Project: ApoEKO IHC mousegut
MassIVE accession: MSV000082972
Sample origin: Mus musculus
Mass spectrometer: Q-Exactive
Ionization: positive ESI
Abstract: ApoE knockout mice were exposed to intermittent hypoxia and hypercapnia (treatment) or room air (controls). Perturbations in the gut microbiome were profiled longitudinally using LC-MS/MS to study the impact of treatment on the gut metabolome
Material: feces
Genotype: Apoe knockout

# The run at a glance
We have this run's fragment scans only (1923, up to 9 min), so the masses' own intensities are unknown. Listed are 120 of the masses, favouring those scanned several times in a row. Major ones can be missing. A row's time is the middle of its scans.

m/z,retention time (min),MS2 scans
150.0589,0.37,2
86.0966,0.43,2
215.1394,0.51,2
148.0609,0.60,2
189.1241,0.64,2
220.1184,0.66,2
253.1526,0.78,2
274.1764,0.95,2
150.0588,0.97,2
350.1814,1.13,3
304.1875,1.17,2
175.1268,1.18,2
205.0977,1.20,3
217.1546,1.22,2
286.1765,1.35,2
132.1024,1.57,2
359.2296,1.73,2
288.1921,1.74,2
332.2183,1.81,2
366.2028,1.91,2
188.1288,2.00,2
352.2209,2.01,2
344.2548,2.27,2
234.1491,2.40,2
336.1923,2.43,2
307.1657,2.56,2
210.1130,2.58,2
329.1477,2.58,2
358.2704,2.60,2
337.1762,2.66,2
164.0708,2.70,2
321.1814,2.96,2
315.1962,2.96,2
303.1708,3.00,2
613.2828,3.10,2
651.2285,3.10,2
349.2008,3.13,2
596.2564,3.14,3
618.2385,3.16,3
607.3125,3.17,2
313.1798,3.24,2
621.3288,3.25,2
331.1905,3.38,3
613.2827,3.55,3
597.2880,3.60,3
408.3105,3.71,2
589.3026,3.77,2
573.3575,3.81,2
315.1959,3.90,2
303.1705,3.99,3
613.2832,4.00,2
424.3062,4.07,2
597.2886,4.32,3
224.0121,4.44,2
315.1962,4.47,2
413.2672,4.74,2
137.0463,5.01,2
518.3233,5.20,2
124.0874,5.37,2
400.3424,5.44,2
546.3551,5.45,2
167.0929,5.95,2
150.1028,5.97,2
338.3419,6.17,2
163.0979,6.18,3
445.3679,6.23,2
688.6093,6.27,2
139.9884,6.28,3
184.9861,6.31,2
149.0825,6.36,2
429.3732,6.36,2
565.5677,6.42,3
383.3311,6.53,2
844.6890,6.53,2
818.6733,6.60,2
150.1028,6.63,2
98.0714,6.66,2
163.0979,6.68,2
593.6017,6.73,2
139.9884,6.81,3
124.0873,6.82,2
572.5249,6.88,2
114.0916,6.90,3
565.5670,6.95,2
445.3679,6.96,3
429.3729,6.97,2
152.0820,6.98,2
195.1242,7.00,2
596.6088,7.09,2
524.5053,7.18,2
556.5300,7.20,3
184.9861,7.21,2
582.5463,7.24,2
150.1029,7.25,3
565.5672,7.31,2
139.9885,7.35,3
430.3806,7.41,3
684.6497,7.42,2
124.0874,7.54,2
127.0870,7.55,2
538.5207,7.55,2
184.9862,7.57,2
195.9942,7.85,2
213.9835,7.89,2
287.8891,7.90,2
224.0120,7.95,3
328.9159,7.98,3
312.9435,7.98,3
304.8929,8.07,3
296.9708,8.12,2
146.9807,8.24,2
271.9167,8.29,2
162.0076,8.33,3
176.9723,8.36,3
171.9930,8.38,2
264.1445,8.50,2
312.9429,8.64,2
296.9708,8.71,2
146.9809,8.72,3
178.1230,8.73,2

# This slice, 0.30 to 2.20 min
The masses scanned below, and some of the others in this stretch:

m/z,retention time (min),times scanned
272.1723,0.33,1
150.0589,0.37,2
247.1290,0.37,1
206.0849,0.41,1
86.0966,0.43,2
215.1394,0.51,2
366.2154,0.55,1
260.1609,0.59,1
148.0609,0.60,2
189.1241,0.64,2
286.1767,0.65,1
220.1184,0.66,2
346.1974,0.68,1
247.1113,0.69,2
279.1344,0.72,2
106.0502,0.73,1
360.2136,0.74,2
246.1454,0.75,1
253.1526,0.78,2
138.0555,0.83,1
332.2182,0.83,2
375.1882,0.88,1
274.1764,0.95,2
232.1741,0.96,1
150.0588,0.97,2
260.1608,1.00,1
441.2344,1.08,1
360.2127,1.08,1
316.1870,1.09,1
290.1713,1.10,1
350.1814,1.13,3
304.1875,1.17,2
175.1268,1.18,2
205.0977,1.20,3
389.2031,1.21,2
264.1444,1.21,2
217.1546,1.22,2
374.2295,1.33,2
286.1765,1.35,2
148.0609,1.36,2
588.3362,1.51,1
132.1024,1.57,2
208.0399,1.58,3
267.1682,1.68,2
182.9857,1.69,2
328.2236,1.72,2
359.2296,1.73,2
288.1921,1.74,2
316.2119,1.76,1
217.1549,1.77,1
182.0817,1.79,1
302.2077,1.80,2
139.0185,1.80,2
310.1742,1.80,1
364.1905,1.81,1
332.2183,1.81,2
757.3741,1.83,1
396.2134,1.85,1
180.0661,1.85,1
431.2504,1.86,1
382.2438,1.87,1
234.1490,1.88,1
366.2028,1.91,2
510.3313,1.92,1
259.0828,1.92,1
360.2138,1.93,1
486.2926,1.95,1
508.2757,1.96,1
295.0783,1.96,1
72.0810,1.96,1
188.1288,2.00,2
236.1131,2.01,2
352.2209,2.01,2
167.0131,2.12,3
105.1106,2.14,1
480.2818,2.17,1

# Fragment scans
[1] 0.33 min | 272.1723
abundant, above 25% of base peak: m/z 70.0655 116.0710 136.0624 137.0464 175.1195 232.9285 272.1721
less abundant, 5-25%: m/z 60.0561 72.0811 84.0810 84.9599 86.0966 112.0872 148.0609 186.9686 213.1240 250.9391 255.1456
C11H22N5O3+; most likely C11H21N5O3 as [M+H]+. No structure assigned.
Candidates for C11H21N5O3 [M+H]+, with the chance of each:
NC(N)=NCCCC(N)C(=O)N1CCCC1C(=O)O: 0.26
Prolylarginine, N=C(N)NCCCC(NC(=O)C1CCCN1)C(=O)O: 0.11
not listed: 0.63

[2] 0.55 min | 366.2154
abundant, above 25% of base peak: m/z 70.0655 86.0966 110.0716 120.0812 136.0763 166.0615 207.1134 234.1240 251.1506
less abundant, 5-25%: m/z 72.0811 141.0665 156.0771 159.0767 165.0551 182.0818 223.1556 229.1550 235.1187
Tentatively CC(C)CC(N)C(=O)NC(Cc1cnc[nH]1)C(=O)N1CCCC1C(=O)O or a related isomer (C17H27N5O4, [M+H]+).
Candidates for C17H27N5O4 [M+H]+, with the chance of each:
CC(C)CC(N)C(=O)NC(Cc1cnc[nH]1)C(=O)N1CCCC1C(=O)O: 0.04
CC(C)CC(NC(=O)C(N)Cc1cnc[nH]1)C(=O)N1CCCC1C(=O)O: 0.04
CCC(C)C(NC(=O)C(N)Cc1cnc[nH]1)C(=O)N1CCCC1C(=O)O: 0.04
not listed: 0.88

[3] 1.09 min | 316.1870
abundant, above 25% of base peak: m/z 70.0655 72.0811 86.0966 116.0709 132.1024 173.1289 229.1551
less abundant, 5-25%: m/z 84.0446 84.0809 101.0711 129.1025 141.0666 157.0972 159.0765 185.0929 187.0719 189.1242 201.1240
Tentatively Ser-Leu-Pro, CC(C)CC(NC(=O)C(N)CO)C(=O)N1CCCC1C(=O)O or a related isomer (C14H25N3O5, [M+H]+). Class: Carboxylic acids and derivatives.
Candidates for C14H25N3O5 [M+H]+, with the chance of each:
Ser-Leu-Pro, CC(C)CC(NC(=O)C(N)CO)C(=O)N1CCCC1C(=O)O: 0.08
Ser-Ile-Pro, CCC(C)C(NC(=O)C(N)CO)C(=O)N1CCCC1C(=O)O: 0.04
not listed: 0.88

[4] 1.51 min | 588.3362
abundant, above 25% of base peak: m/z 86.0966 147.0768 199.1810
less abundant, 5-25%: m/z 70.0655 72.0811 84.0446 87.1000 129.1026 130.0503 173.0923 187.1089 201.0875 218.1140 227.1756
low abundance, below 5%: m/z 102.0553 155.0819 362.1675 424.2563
C25H46N7O9+; most likely C25H45N7O9 as [M+H]+. No structure assigned. Class: Polypeptides.

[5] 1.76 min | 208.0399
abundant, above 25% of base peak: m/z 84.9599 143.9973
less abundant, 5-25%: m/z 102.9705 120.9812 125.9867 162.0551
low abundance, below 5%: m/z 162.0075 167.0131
Probably not a sample metabolite as such: calcium adduct ion, CaC7H10N3O2+.

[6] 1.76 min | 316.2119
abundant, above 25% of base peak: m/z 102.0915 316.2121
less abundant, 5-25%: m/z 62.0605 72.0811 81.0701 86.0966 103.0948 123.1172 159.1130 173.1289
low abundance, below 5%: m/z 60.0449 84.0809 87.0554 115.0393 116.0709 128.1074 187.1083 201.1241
C16H30NO5+; most likely C16H29NO5 as [M+H]+. No structure assigned. This scan alone may not settle the call.
Candidates for C16H29NO5 [M+H]+, with the chance of each:
COC(=O)CCC(=O)OCCN1C(C)(C)CC(O)CC1(C)C: 0.09
CC1(C)CC(OC(=O)CCCC(=O)O)CC(C)(C)N1CCO (in silico): 0.03
not listed: 0.88

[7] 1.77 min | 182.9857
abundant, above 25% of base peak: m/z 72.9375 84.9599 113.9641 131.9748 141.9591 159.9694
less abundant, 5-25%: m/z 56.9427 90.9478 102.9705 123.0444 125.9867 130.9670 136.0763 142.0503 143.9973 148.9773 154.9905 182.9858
Reads as inorganic or metal-containing ion.

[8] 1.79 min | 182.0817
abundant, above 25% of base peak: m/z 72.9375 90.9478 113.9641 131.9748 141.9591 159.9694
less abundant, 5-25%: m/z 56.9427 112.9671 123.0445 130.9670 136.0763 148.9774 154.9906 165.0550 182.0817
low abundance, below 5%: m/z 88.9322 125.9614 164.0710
The ion is C9H12NO3+. Some main peaks are unassigned, so the spectrum may be mixed.

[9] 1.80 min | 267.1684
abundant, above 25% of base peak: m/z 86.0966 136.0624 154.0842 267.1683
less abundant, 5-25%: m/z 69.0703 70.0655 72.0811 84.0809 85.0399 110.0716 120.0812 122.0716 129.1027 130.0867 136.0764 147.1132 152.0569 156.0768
C12H24N2NaO3+; most likely C12H24N2O3 as [M+Na]+. No structure assigned. Class: Carboxylic acids and derivatives. This scan alone may not settle the call.
Candidates for C12H24N2O3 [M+Na]+, with the chance of each:
Isoleucylisoleucine, CCC(C)C(N)C(=O)NC(C(=O)O)C(C)CC: 0.05
H-Ile-Leu-OH, CCC(C)C(N)C(=O)NC(CC(C)C)C(=O)O: 0.04
Leucylleucine, CC(C)CC(N)C(=O)NC(CC(C)C)C(=O)O: 0.03
not listed: 0.88

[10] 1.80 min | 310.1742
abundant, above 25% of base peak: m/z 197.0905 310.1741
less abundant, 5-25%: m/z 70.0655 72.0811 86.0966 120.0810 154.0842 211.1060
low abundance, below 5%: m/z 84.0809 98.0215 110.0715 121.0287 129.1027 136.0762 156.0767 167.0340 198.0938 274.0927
C13H25N3NaO4+; most likely C13H25N3O4 as [M+Na]+. No structure assigned.
Candidates for C13H25N3O4 [M+Na]+, with the chance of each:
Ile-Gly-Val, CCC(C)C(N)C(=O)NCC(=O)NC(C(=O)O)C(C)C: 0.12
not listed: 0.88

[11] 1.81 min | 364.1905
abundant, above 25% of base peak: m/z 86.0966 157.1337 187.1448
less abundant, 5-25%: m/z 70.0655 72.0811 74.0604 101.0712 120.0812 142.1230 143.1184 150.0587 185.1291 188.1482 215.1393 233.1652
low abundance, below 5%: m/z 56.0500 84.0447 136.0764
Tentatively Ile-Thr-Met, CCC(C)C(N)C(=O)NC(C(=O)NC(CCSC)C(=O)O)C(C)O or a related isomer (C15H29N3O5S, [M+H]+).

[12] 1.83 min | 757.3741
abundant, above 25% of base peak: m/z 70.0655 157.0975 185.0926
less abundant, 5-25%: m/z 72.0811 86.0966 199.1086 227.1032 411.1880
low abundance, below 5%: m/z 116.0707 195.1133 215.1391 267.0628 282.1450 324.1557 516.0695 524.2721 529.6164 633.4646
C32H53N8O13+; most likely C32H52N8O13 as [M+H]+. No structure assigned.

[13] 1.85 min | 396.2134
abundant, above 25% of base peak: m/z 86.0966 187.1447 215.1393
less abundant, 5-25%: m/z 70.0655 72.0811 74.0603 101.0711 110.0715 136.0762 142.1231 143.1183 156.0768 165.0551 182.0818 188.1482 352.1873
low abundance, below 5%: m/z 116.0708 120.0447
C19H30N3O6+; most likely C19H29N3O6 as [M+H]+. No structure assigned. Class: Polypeptides.
Candidates for C19H29N3O6 [M+H]+, with the chance of each:
Thr-Leu-Tyr, CC(C)CC(NC(=O)C(N)C(C)O)C(=O)NC(Cc1ccc(O)cc1)C(=O)O: 0.27
Thr-Ile-Tyr, CCC(C)C(NC(=O)C(N)C(C)O)C(=O)NC(Cc1ccc(O)cc1)C(=O)O: 0.11
not listed: 0.62

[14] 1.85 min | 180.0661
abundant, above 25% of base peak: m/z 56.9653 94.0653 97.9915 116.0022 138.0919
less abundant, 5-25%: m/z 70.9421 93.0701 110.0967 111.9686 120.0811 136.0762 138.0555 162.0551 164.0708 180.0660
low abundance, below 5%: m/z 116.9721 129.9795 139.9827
The ion is C9H10NO3+. Some main peaks are unassigned, so the spectrum may be mixed.

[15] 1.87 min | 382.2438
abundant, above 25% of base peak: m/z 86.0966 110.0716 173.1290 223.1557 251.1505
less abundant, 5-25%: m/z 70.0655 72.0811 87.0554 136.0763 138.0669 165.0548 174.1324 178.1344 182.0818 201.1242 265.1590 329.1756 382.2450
C18H32N5O4+; most likely C18H31N5O4 as [M+H]+. No structure assigned. This scan alone may not settle the call.

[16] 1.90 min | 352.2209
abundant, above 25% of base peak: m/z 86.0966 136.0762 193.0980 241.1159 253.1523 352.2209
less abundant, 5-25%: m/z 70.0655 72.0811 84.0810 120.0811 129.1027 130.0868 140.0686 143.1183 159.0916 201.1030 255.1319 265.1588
Tentative composition C16H31N3NaO4+. This scan alone may not settle the call.

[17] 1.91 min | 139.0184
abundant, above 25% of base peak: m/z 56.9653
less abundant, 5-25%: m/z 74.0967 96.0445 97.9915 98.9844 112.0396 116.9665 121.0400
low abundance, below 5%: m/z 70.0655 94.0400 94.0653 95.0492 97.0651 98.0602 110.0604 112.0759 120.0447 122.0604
Reads as inorganic or metal-containing ion. This scan alone may not settle the call.

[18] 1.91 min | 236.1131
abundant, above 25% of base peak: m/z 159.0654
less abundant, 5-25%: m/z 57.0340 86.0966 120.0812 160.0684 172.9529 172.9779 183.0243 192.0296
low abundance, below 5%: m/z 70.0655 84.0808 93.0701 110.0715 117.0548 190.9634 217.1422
[M+NH4]+ of C9H14O6; best candidate, uncertain: triacetin, CC(=O)OCC(COC(C)=O)OC(C)=O.
Candidates for C9H14O6 [M+NH4]+, with the chance of each:
triacetin, CC(=O)OCC(COC(C)=O)OC(C)=O: 0.58
not listed: 0.42

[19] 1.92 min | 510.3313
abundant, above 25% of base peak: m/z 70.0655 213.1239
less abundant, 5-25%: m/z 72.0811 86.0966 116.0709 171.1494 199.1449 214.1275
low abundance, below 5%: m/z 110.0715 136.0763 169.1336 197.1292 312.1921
Likely CC(C)C(N)C(=O)NC(C(=O)NC(C(=O)N1CCCC1C(=O)N1CCCC1C(=O)O)C(C)C)C(C)C or a close isomer (C25H43N5O6, [M+H]+). Class: Polypeptides.

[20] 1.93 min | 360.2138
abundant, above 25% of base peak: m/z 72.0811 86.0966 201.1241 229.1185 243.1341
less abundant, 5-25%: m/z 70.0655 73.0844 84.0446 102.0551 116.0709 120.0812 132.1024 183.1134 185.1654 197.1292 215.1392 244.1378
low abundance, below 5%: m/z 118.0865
C16H30N3O6+; most likely C16H29N3O6 as [M+H]+. No structure assigned.
Candidates for C16H29N3O6 [M+H]+, with the chance of each:
Val-Glu-Ile, CCC(C)C(NC(=O)C(CCC(=O)O)NC(=O)C(N)C(C)C)C(=O)O: 0.07
Glu-Val-Ile, CCC(C)C(NC(=O)C(NC(=O)C(N)CCC(=O)O)C(C)C)C(=O)O: 0.03
not listed: 0.90

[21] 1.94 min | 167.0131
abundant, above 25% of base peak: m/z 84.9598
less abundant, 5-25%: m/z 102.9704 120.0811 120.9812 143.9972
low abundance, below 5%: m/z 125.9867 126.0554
Probably not a sample metabolite as such: calcium adduct ion, CaC5H7N2O2+.

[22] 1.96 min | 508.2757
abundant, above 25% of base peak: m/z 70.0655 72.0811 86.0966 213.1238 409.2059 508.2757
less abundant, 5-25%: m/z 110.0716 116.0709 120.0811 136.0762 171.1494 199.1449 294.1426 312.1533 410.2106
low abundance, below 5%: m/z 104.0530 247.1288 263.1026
C22H39N5NaO7+; most likely C22H39N5O7 as [M+Na]+. No structure assigned. This scan alone may not settle the call.

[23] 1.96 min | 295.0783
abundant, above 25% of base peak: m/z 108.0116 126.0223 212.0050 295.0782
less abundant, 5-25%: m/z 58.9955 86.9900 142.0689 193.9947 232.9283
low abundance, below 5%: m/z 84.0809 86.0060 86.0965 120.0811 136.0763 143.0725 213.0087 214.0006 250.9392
C10H19N2O4S2+; most likely C10H18N2O4S2 as [M+H]+. No structure assigned. Class: Carboxylic acids and derivatives.
Candidates for C10H18N2O4S2 [M+H]+, with the chance of each:
CCC(C)C1=NC(C(=O)NCCS(=O)(=O)O)CS1: 0.48
not listed: 0.52

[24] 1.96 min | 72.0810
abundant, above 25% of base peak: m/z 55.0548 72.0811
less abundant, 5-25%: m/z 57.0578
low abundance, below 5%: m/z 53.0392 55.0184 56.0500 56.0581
Tentative composition C4H10N+. Possibly formed in the source.

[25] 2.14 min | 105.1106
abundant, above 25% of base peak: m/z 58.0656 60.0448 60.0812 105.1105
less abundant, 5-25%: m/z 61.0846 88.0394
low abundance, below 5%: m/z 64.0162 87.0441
Likely Choline, C[N+](C)(C)CCO (C5H14NO, [M]+). Class: Organonitrogen compounds. What was isolated is the M+1 isotope of that ion.

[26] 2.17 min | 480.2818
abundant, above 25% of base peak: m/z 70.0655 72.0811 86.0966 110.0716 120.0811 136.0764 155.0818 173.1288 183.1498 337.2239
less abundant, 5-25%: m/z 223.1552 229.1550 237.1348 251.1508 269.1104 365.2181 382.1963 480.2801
Tentatively CCC(C)C(NC(=O)C1CCCN1C(=O)CNC(=O)C1CCCN1)C(=O)N1CCCC1C(=O)O or a related isomer (C23H37N5O6, [M+H]+). Class: Polypeptides. This scan alone may not settle the call.
Candidates for C23H37N5O6 [M+H]+, with the chance of each:
CCC(C)C(NC(=O)C1CCCN1C(=O)CNC(=O)C1CCCN1)C(=O)N1CCCC1C(=O)O: 0.40
CC(C)CC(NC(=O)C1CCCN1C(=O)CNC(=O)C1CCCN1)C(=O)N1CCCC1C(=O)O (in silico): 0.04
not listed: 0.56

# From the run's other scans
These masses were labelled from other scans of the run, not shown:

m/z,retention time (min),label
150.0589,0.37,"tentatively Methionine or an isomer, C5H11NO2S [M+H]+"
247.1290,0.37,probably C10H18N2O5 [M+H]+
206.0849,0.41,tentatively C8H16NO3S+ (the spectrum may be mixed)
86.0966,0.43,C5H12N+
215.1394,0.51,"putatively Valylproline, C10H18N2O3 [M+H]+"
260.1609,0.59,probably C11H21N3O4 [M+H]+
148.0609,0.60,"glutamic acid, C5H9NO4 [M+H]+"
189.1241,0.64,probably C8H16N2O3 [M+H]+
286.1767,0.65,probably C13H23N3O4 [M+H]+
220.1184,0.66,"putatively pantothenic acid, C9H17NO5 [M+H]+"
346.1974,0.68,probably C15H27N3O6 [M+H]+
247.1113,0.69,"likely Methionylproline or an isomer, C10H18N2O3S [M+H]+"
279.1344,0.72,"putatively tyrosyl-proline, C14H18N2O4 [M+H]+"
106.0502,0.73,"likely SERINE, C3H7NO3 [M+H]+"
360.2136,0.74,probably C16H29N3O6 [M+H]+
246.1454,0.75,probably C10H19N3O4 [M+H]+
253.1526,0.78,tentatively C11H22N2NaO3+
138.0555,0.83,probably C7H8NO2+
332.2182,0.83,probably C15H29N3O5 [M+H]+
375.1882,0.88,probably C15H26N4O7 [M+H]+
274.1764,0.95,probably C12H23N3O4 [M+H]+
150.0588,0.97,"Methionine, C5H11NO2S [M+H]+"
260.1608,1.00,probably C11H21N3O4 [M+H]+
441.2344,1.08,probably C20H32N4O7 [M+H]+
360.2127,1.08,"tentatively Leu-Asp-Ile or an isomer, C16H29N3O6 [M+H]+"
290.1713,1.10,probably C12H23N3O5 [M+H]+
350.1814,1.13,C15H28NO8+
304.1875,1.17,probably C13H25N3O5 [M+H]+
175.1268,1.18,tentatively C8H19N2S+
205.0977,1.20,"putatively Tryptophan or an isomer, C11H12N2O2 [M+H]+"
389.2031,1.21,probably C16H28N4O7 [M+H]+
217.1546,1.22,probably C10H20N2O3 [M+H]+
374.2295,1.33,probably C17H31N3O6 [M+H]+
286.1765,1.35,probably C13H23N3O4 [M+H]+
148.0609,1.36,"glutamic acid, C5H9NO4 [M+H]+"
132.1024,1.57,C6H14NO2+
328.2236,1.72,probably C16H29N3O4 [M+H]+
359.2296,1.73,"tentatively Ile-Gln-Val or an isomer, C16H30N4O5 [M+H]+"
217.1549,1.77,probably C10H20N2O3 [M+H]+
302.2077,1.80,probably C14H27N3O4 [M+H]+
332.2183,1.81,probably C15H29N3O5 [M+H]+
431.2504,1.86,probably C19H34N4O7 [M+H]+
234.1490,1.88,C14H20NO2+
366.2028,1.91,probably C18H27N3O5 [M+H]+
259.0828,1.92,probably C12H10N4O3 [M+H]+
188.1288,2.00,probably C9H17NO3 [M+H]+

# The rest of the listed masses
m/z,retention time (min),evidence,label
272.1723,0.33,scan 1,probably C11H21N5O3 [M+H]+
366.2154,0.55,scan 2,"tentatively CC(C)CC(N)C(=O)NC(Cc1cnc[nH]1)C(=O)N1CCCC1C(=O)O or an isomer, C17H27N5O4 [M+H]+"
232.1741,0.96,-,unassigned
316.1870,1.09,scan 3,"tentatively Ser-Leu-Pro or an isomer, C14H25N3O5 [M+H]+"
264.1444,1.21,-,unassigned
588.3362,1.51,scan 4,probably C25H45N7O9 [M+H]+
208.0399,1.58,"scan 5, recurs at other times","probably a calcium adduct ion (perhaps background, or a peak's tail)"
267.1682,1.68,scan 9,probably C12H24N2O3 [M+Na]+
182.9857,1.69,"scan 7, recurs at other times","probably an inorganic or metal-containing ion (perhaps background, or a peak's tail)"
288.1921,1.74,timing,probably [M+H]+ of the molecule that gives 310.1742 (C13H25N3O4)
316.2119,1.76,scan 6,probably C16H29NO5 [M+H]+
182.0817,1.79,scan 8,probably C9H12NO3+ (the spectrum may be mixed)
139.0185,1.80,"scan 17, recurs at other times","probably an inorganic or metal-containing ion (perhaps background, or a peak's tail)"
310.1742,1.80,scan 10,probably C13H25N3O4 [M+Na]+
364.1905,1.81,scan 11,"tentatively Ile-Thr-Met or an isomer, C15H29N3O5S [M+H]+"
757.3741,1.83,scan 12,probably C32H52N8O13 [M+H]+
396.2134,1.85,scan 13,probably C19H29N3O6 [M+H]+
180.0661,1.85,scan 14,probably C9H10NO3+ (the spectrum may be mixed)
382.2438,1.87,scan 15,probably C18H31N5O4 [M+H]+
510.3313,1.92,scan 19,"likely CC(C)C(N)C(=O)NC(C(=O)NC(C(=O)N1CCCC1C(=O)N1CCCC1C(=O)O)C(C)C)C(C)C or an isomer, C25H43N5O6 [M+H]+"
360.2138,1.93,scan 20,probably C16H29N3O6 [M+H]+
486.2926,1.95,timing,probably [M+H]+ of the molecule that gives 508.2757 (C22H39N5O7)
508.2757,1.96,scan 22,probably C22H39N5O7 [M+Na]+
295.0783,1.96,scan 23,probably C10H18N2O4S2 [M+H]+
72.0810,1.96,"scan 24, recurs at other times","tentatively C4H10N+ (perhaps background, or a peak's tail)"
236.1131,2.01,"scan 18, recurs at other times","tentatively triacetin, C9H14O6 [M+NH4]+ (perhaps background, or a peak's tail)"
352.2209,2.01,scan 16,tentatively C16H31N3NaO4+
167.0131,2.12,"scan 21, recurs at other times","probably a calcium adduct ion (perhaps background, or a peak's tail)"
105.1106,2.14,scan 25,perhaps an isotope peak of C5H14NO+
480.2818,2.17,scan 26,"tentatively CCC(C)C(NC(=O)C1CCCN1C(=O)CNC(=O)C1CCCN1)C(=O)N1CCCC1C(=O)O or an isomer, C23H37N5O6 [M+H]+"

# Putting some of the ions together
- At 1.80 min, 2 masses probably come from one molecule, C13H25N3O4: 310.1742 [M+Na]+ and 288.1921 [M+H]+.
- At 1.96 min, 2 masses probably come from one molecule, C22H39N5O7: 508.2757 [M+Na]+ and 486.2926 [M+H]+.